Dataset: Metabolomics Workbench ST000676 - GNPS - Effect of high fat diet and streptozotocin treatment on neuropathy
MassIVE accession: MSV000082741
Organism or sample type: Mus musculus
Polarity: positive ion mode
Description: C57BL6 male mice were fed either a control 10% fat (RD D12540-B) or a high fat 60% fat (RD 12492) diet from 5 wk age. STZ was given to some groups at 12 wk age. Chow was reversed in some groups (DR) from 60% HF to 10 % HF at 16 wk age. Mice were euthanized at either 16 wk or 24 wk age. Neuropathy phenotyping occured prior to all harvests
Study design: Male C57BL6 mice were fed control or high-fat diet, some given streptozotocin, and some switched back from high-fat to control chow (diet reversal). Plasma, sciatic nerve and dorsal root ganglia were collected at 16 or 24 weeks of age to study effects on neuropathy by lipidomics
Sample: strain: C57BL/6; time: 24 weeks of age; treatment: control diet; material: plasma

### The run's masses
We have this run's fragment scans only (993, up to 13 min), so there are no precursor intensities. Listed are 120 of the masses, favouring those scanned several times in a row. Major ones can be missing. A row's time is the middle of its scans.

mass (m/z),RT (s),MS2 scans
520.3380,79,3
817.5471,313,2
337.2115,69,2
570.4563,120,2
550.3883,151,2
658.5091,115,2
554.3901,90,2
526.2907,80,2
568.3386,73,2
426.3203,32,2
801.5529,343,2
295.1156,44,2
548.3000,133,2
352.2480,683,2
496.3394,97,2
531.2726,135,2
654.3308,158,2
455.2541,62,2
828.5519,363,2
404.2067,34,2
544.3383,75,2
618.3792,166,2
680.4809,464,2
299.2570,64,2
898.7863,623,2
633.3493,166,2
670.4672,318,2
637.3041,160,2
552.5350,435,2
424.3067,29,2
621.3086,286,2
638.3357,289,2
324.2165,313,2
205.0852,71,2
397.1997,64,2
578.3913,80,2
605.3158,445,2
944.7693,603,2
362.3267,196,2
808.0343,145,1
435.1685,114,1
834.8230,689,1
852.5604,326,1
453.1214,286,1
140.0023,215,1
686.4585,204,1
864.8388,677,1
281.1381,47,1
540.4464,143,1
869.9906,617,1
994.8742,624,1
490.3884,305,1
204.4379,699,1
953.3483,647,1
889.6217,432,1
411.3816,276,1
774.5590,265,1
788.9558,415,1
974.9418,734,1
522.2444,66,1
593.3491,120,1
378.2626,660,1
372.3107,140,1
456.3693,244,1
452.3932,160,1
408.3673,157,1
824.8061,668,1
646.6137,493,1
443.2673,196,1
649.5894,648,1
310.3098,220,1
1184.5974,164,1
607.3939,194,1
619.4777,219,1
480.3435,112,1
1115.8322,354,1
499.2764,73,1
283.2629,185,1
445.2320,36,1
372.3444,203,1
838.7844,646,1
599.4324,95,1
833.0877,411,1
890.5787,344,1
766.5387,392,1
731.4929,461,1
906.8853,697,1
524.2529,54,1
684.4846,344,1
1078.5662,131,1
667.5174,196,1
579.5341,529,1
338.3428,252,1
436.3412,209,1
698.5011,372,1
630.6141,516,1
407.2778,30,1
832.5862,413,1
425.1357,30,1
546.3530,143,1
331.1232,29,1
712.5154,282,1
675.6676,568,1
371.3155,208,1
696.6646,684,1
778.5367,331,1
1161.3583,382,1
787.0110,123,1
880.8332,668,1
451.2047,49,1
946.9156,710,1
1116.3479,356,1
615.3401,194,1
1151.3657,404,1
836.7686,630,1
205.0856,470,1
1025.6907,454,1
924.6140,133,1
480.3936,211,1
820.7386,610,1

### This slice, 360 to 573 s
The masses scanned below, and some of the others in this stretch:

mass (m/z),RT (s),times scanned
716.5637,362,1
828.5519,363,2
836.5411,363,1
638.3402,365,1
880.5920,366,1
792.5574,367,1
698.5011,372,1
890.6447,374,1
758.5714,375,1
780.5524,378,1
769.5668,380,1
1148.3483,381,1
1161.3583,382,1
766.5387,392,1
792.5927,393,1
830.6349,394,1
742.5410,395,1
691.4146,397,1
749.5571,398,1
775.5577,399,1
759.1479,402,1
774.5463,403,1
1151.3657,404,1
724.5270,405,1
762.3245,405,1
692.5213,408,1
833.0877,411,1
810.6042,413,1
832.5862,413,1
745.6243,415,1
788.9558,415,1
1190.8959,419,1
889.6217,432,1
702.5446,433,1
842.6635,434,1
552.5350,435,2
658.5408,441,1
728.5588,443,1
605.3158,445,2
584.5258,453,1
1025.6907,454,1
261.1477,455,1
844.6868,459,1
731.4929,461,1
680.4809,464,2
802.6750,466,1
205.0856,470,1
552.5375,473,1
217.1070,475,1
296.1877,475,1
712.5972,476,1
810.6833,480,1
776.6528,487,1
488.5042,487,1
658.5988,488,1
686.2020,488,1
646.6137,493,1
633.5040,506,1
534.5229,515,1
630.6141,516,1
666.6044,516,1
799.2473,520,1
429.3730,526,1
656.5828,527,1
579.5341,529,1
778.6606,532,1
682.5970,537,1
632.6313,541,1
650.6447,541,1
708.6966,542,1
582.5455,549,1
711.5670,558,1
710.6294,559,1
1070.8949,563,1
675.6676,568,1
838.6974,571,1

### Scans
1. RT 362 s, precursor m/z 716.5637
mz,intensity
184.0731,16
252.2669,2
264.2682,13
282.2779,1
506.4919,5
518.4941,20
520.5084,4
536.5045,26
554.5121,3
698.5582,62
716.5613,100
Ion C40H78NO9+, likely [M+H]+ of C40H77NO9; structure open. (p = 0.99). Likely class: Sphingolipids.
Peak assignments:
264.2682 C18H34N+
506.4919 C33H64NO2+
518.4941 C34H64NO2+ loss of C6H14O7
520.5084 C34H66NO2+ loss of C6H12O7
536.5045 C34H66NO3+ loss of C6H12O6
554.5121 C34H68NO4+ loss of C6H10O5
698.5582 C40H76NO8+ loss of H2O
716.5613 precursor

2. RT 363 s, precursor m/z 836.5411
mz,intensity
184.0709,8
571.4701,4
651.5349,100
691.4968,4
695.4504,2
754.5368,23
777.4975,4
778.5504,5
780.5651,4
Lipid: PS 40:6 (C46H78NO10P, [M+H]+). Sum composition; the individual chains are not resolved.
Peak assignments:
754.5368 C42H77NO8P+ loss of C4H2O2

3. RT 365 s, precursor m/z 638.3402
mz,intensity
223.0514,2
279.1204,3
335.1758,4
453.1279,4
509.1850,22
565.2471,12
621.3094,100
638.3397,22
Best ion formula, uncertain: C33H54NO7P2+. (p = 0.59).
Peak assignments:
509.1850 C25H35O7P2+ loss of C8H19N
565.2471 C29H43O7P2+ loss of C4H11N
621.3094 C33H51O7P2+ loss of NH3
638.3397 precursor
Possible structures for C33H50O7P2 [M+NH4]+ (probability):
CC(C)(C)c1ccc(OP2OCC3(CO2)COP(=O)(Oc2ccc(C(C)(C)C)cc2C(C)(C)C)OC3)c(C(C)(C)C)c1: 39%
something else: 61%

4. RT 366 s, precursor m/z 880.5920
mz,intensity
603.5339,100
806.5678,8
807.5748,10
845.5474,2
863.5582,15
Lipid: PI 36:2 (C45H83O13P, [M+NH4]+). Only the total of carbons and double bonds is known.
Peak assignments:
603.5339 C39H71O4+
807.5748 C43H84O11P+ loss of C2H3NO2
863.5582 C45H84O13P+ loss of NH3

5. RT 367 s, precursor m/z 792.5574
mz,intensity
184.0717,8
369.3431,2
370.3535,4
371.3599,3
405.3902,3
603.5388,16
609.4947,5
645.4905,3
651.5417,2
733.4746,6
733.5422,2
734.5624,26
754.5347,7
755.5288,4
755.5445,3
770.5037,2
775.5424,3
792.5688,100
Best ion formula, uncertain: C43H80NNaO8P+. Another ion of the same compound would help confirm this.

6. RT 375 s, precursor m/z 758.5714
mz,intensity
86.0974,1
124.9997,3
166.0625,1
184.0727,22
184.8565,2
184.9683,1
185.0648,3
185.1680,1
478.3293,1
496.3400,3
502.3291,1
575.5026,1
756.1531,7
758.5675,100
Fragments are those of a phosphatidylcholine. Mass fits PC 34:2, C42H80NO8P, as [M+H]+.
Peak assignments:
124.9997 C2H6O4P+
184.0727 C5H15NO4P+
496.3400 C24H51NO7P+
502.3291 C26H49NO6P+
575.5026 C37H67O4+ loss of C5H14NO4P
758.5675 precursor

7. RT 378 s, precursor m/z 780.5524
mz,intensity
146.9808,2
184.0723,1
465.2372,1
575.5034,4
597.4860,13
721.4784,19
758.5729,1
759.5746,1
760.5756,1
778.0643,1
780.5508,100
Elutes with scan 6, and the two masses fit one molecule, C42H80NO8P, as [M+H]+ there and [M+Na]+ here. The ion is then C42H80NNaO8P+.
Peak assignments:
146.9808 C2H5NaO4P+
721.4784 C39H71NaO8P+ loss of C3H9N
780.5508 precursor

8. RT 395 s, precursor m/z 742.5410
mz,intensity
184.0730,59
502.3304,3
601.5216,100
The ion is C41H77NO8P+. (p = 0.98). Likely class: Glycerophospholipids.
Peak assignments:
184.0730 C5H15NO4P+
601.5216 C39H69O4+ loss of C2H8NO4P

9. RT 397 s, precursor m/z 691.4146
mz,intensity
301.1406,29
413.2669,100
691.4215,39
Best ion formula, uncertain: C40H60NaO8+. A better scan would help confirm this. (p = 0.52).
Peak assignments:
301.1406 C16H22NaO4+
691.4215 precursor

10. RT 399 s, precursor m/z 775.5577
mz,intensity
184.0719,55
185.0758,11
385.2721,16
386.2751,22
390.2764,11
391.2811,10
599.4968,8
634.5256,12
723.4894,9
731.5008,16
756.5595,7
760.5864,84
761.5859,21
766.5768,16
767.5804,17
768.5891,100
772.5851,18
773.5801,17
Best ion formula, uncertain: C41H80N2O9P+.

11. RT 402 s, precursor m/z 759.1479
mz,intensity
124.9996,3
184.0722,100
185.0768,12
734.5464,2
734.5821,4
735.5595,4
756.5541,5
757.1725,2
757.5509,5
Formula candidates: C36H32NaO17+ 0.11.

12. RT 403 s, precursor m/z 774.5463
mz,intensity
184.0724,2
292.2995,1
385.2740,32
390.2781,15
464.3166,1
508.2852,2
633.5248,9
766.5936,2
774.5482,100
C45H76NO7P, [M+H]+: PE O-40:8 or an isomer (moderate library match). Only the total of carbons and double bonds is known. Class: ether phosphatidylethanolamine.
Peak assignments:
184.0724 C5H15NO4P+
292.2995 C20H38N+
385.2740 C25H37O3+
774.5482 precursor

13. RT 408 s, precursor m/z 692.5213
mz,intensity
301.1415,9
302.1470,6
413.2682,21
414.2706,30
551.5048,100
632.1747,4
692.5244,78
[M+H]+ of PE 32:0, C37H74NO8P (rule-based lipid annotation). Sum composition; the individual chains are not resolved.
Peak assignments:
551.5048 C35H67O4+ loss of C2H8NO4P
692.5244 precursor

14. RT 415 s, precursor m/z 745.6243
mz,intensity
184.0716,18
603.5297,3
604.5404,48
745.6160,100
Ion C42H86N2O6P+, likely [M+H]+ of C42H85N2O6P; structure open. (p = 0.95). Likely class: Sphingolipids.
Peak assignments:
604.5404 C35H75NO4P+ loss of C7H11NO2
745.6160 precursor

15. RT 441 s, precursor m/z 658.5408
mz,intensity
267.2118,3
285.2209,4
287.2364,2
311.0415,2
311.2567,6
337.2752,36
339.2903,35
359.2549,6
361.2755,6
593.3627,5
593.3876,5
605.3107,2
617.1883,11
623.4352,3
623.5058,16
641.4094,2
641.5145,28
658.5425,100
The ion is C41H72NO5+. (p = 1.00). Likely class: Glycerolipids.
Peak assignments:
267.2118 C20H27+
285.2209 C20H29O+
287.2364 C20H31O+
311.2567 C19H35O3+
339.2903 C21H39O3+
359.2549 C23H35O3+
361.2755 C26H35N+•
623.5058 C41H67O4+ loss of H2O + NH3
641.5145 C41H69O5+ loss of NH3
658.5425 precursor

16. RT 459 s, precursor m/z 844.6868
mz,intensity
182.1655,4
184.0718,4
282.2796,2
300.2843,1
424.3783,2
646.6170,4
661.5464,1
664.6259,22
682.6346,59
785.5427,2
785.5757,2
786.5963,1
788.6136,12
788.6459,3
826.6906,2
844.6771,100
C48H93NO10, [M+H]+: HexCer 42:1;O4 or an isomer (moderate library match).
Peak assignments:
282.2796 C18H36NO+
664.6259 C42H82NO4+ loss of C6H12O6
682.6346 C42H84NO5+ loss of C6H10O5
844.6771 precursor

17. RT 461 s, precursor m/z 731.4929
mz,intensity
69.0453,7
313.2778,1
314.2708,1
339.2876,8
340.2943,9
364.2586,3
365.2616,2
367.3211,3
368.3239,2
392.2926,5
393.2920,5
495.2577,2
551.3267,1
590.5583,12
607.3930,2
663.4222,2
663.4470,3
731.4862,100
Small ions: 69.0453 C3H5N2+.

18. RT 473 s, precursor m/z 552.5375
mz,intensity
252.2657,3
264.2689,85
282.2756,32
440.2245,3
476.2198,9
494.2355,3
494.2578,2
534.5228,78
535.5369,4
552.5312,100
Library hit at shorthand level: Cer 18:1;O2/17:0 | C35H69NO3 | [M+H]+. Class: ceramide.
Peak assignments:
264.2689 C18H34N+
534.5228 C35H68NO2+ loss of H2O
552.5312 precursor

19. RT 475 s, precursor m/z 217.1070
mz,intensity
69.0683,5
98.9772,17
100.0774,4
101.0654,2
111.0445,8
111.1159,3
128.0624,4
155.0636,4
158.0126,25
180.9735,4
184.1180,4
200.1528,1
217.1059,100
Small ions: 111.1159 C8H15+, 111.0445 C6H7O2+.

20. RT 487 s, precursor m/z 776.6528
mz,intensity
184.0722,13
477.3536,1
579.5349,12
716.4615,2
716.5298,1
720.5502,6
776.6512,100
Level 3: PC O-36:0 | C44H90NO7P | [M+H]+.
Peak assignments:
184.0722 C5H15NO4P+
579.5349 C37H71O4+
776.6512 precursor

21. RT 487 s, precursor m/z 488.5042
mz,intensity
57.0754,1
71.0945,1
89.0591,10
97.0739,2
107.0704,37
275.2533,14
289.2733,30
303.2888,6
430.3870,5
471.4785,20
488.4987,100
Ion C30H66NO3+, likely [M+NH4]+ of C30H62O3; structure open. (p = 0.93). Likely class: Organooxygen compounds.
Peak assignments:
107.0704 C4H11O3+
289.2733 C17H37O3+ loss of C13H29N
303.2888 C18H39O3+ loss of C12H27N
471.4785 C30H63O3+ loss of NH3
488.4987 precursor
Possible structures for C30H62O3 [M+NH4]+ (probability):
1-[2-(2-tridecoxyethoxy)ethoxy]tridecane, CCCCCCCCCCCCCOCCOCCOCCCCCCCCCCCCC: 22%
1-[2-(2-dodecoxyethoxy)ethoxy]tetradecane, CCCCCCCCCCCCCCOCCOCCOCCCCCCCCCCCC: 9%
CCCCCCCCCCCCCCCCCCCCCCCCCCOCCOCCO (in silico): 4%
something else: 65%

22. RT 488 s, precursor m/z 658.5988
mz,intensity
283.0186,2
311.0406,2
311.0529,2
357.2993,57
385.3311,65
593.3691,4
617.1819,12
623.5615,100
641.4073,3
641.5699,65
Best formula C39H76O6 as [M+NH4]+; not identified further.
Peak assignments:
357.2993 C21H41O4+
385.3311 C23H45O4+
623.5615 C39H75O5+ loss of H2O + NH3
641.5699 C39H77O6+ loss of NH3

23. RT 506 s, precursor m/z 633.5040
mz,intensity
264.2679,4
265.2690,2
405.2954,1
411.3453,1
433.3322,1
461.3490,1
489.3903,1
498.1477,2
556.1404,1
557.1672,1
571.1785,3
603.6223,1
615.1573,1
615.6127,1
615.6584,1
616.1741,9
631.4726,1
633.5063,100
Best ion formula, uncertain: C37H70NaO6+. Another ion of the same compound would help confirm this.

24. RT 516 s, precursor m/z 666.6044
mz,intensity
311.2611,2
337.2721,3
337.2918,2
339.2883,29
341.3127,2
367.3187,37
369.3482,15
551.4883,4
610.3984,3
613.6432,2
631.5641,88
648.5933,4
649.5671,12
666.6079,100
diacylglycerol; DG 18:1_20:1; C41H76O5; [M+NH4]+.
Peak assignments:
339.2883 C21H39O3+
367.3187 C23H43O3+
631.5641 C41H75O4+ loss of H2O + NH3
648.5933 C41H78NO4+ loss of H2O
666.6079 precursor

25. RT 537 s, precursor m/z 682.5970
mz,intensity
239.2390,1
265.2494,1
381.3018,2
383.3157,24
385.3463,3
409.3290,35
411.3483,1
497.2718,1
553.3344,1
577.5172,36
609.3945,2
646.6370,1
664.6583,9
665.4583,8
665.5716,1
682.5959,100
Ion C41H80NO6+, likely [M+NH4]+ of C41H76O6; structure open. (p = 0.99). Likely class: Glycerolipids.
Peak assignments:
383.3157 C23H43O4+
409.3290 C25H45O4+
577.5172 C37H69O4+ loss of C4H11NO2
682.5959 precursor

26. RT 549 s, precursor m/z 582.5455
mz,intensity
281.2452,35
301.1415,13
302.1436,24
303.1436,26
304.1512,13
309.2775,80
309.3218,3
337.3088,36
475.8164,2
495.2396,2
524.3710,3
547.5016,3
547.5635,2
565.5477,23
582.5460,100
Formula candidates: C36H72NO4+ 0.71. Assuming C36H72NO4+: fragment formulas: 337.3088 C22H41O2+, 309.2775 C20H37O2+, 281.2452 C18H33O2+.

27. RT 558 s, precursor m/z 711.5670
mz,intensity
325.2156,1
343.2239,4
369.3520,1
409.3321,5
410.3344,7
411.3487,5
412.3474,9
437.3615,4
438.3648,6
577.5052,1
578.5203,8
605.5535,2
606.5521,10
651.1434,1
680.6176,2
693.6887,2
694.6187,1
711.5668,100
The ion is C47H76NaO3+. Another ion of the same compound would help confirm this.

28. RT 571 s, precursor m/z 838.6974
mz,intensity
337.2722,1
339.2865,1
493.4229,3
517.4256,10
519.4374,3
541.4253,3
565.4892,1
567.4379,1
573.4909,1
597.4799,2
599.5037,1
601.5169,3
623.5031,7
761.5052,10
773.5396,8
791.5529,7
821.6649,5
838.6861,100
The ion is C53H92NO6+. (p = 0.96).
Peak assignments:
337.2722 C21H37O3+
339.2865 C21H39O3+
493.4229 C31H57O4+
517.4256 C33H57O4+
519.4374 C33H59O4+
541.4253 C35H57O4+
567.4379 C37H59O4+
599.5037 C39H67O4+
601.5169 C39H69O4+
623.5031 C41H67O4+
821.6649 C53H89O6+ loss of NH3
838.6861 precursor

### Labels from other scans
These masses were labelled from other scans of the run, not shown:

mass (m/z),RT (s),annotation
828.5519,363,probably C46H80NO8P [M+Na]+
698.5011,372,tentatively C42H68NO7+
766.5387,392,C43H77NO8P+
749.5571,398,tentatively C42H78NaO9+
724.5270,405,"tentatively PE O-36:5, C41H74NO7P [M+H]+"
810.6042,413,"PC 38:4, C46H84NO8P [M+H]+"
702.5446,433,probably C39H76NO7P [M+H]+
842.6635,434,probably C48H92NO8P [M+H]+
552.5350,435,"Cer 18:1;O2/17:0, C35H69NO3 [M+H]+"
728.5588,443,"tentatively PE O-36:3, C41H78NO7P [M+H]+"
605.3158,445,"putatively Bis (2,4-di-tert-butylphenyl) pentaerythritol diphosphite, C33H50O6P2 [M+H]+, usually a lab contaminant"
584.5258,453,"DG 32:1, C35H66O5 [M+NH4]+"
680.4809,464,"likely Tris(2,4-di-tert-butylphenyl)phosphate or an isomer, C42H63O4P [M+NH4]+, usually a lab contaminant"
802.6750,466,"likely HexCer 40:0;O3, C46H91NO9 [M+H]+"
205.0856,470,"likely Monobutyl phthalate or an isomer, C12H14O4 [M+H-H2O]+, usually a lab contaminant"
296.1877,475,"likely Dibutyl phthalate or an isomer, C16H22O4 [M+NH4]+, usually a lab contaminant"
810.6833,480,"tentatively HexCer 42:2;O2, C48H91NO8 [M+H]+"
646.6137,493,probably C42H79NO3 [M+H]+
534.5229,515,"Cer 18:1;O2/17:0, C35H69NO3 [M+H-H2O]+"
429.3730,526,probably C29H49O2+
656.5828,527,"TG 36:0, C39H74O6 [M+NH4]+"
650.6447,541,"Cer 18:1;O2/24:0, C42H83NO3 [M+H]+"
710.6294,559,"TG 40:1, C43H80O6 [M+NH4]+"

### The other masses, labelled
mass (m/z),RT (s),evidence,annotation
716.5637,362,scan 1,probably C40H77NO9 [M+H]+
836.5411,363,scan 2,"PS 40:6, C46H78NO10P [M+H]+"
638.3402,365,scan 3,tentatively C33H54NO7P2+
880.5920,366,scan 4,"PI 36:2, C45H83O13P [M+NH4]+"
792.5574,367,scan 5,tentatively C43H80NNaO8P+
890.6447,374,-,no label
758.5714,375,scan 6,"PC 34:2, C42H80NO8P [M+H]+"
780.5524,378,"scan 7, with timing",probably [M+Na]+ of the molecule that gives 758.5714 (PC 34:2)
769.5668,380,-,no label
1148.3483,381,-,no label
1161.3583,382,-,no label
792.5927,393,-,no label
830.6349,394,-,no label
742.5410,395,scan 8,C41H77NO8P+
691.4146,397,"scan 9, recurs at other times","tentatively C40H60NaO8+ (perhaps background, or a peak's tail)"
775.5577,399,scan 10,tentatively C41H80N2O9P+
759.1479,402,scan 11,no label
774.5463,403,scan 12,"tentatively PE O-40:8 or an isomer, C45H76NO7P [M+H]+"
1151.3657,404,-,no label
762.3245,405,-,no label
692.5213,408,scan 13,"PE 32:0, C37H74NO8P [M+H]+"
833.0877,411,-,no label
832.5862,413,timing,probably [M+Na]+ of the molecule that gives 810.6042 (PC 38:4)
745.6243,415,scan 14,probably C42H85N2O6P [M+H]+
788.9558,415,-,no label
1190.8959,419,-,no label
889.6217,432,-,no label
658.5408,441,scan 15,C41H72NO5+
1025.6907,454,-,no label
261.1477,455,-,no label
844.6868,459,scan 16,"tentatively HexCer 42:1;O4 or an isomer, C48H93NO10 [M+H]+"
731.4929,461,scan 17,no label
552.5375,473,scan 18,"putatively Cer 18:1;O2/17:0, C35H69NO3 [M+H]+"
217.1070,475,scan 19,no label
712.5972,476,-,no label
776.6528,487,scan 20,"PC O-36:0, C44H90NO7P [M+H]+"
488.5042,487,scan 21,probably C30H62O3 [M+NH4]+
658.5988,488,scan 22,probably C39H76O6 [M+NH4]+
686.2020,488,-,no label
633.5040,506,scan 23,tentatively C37H70NaO6+
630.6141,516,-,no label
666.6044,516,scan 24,"DG 18:1_20:1, C41H76O5 [M+NH4]+"
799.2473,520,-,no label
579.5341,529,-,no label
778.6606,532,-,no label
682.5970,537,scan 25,probably C41H76O6 [M+NH4]+
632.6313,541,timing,probably [M+H-H2O]+ of the molecule that gives 650.6447 (Cer 18:1;O2/24:0)
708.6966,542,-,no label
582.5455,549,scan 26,no label
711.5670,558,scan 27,probably C47H76NaO3+
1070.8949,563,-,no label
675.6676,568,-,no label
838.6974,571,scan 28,C53H92NO6+

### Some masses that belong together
- At 375 s, 2 masses probably come from one molecule, PC 34:2 (C42H80NO8P): 758.5714 [M+H]+ and 780.5524 [M+Na]+.
- At 413 s, 2 masses probably come from one molecule, PC 38:4 (C46H84NO8P): 810.6042 [M+H]+ and 832.5862 [M+Na]+.
- At 541 s, 2 masses probably come from one molecule, Cer 18:1;O2/24:0 (C42H83NO3): 650.6447 [M+H]+ and 632.6313 [M+H-H2O]+.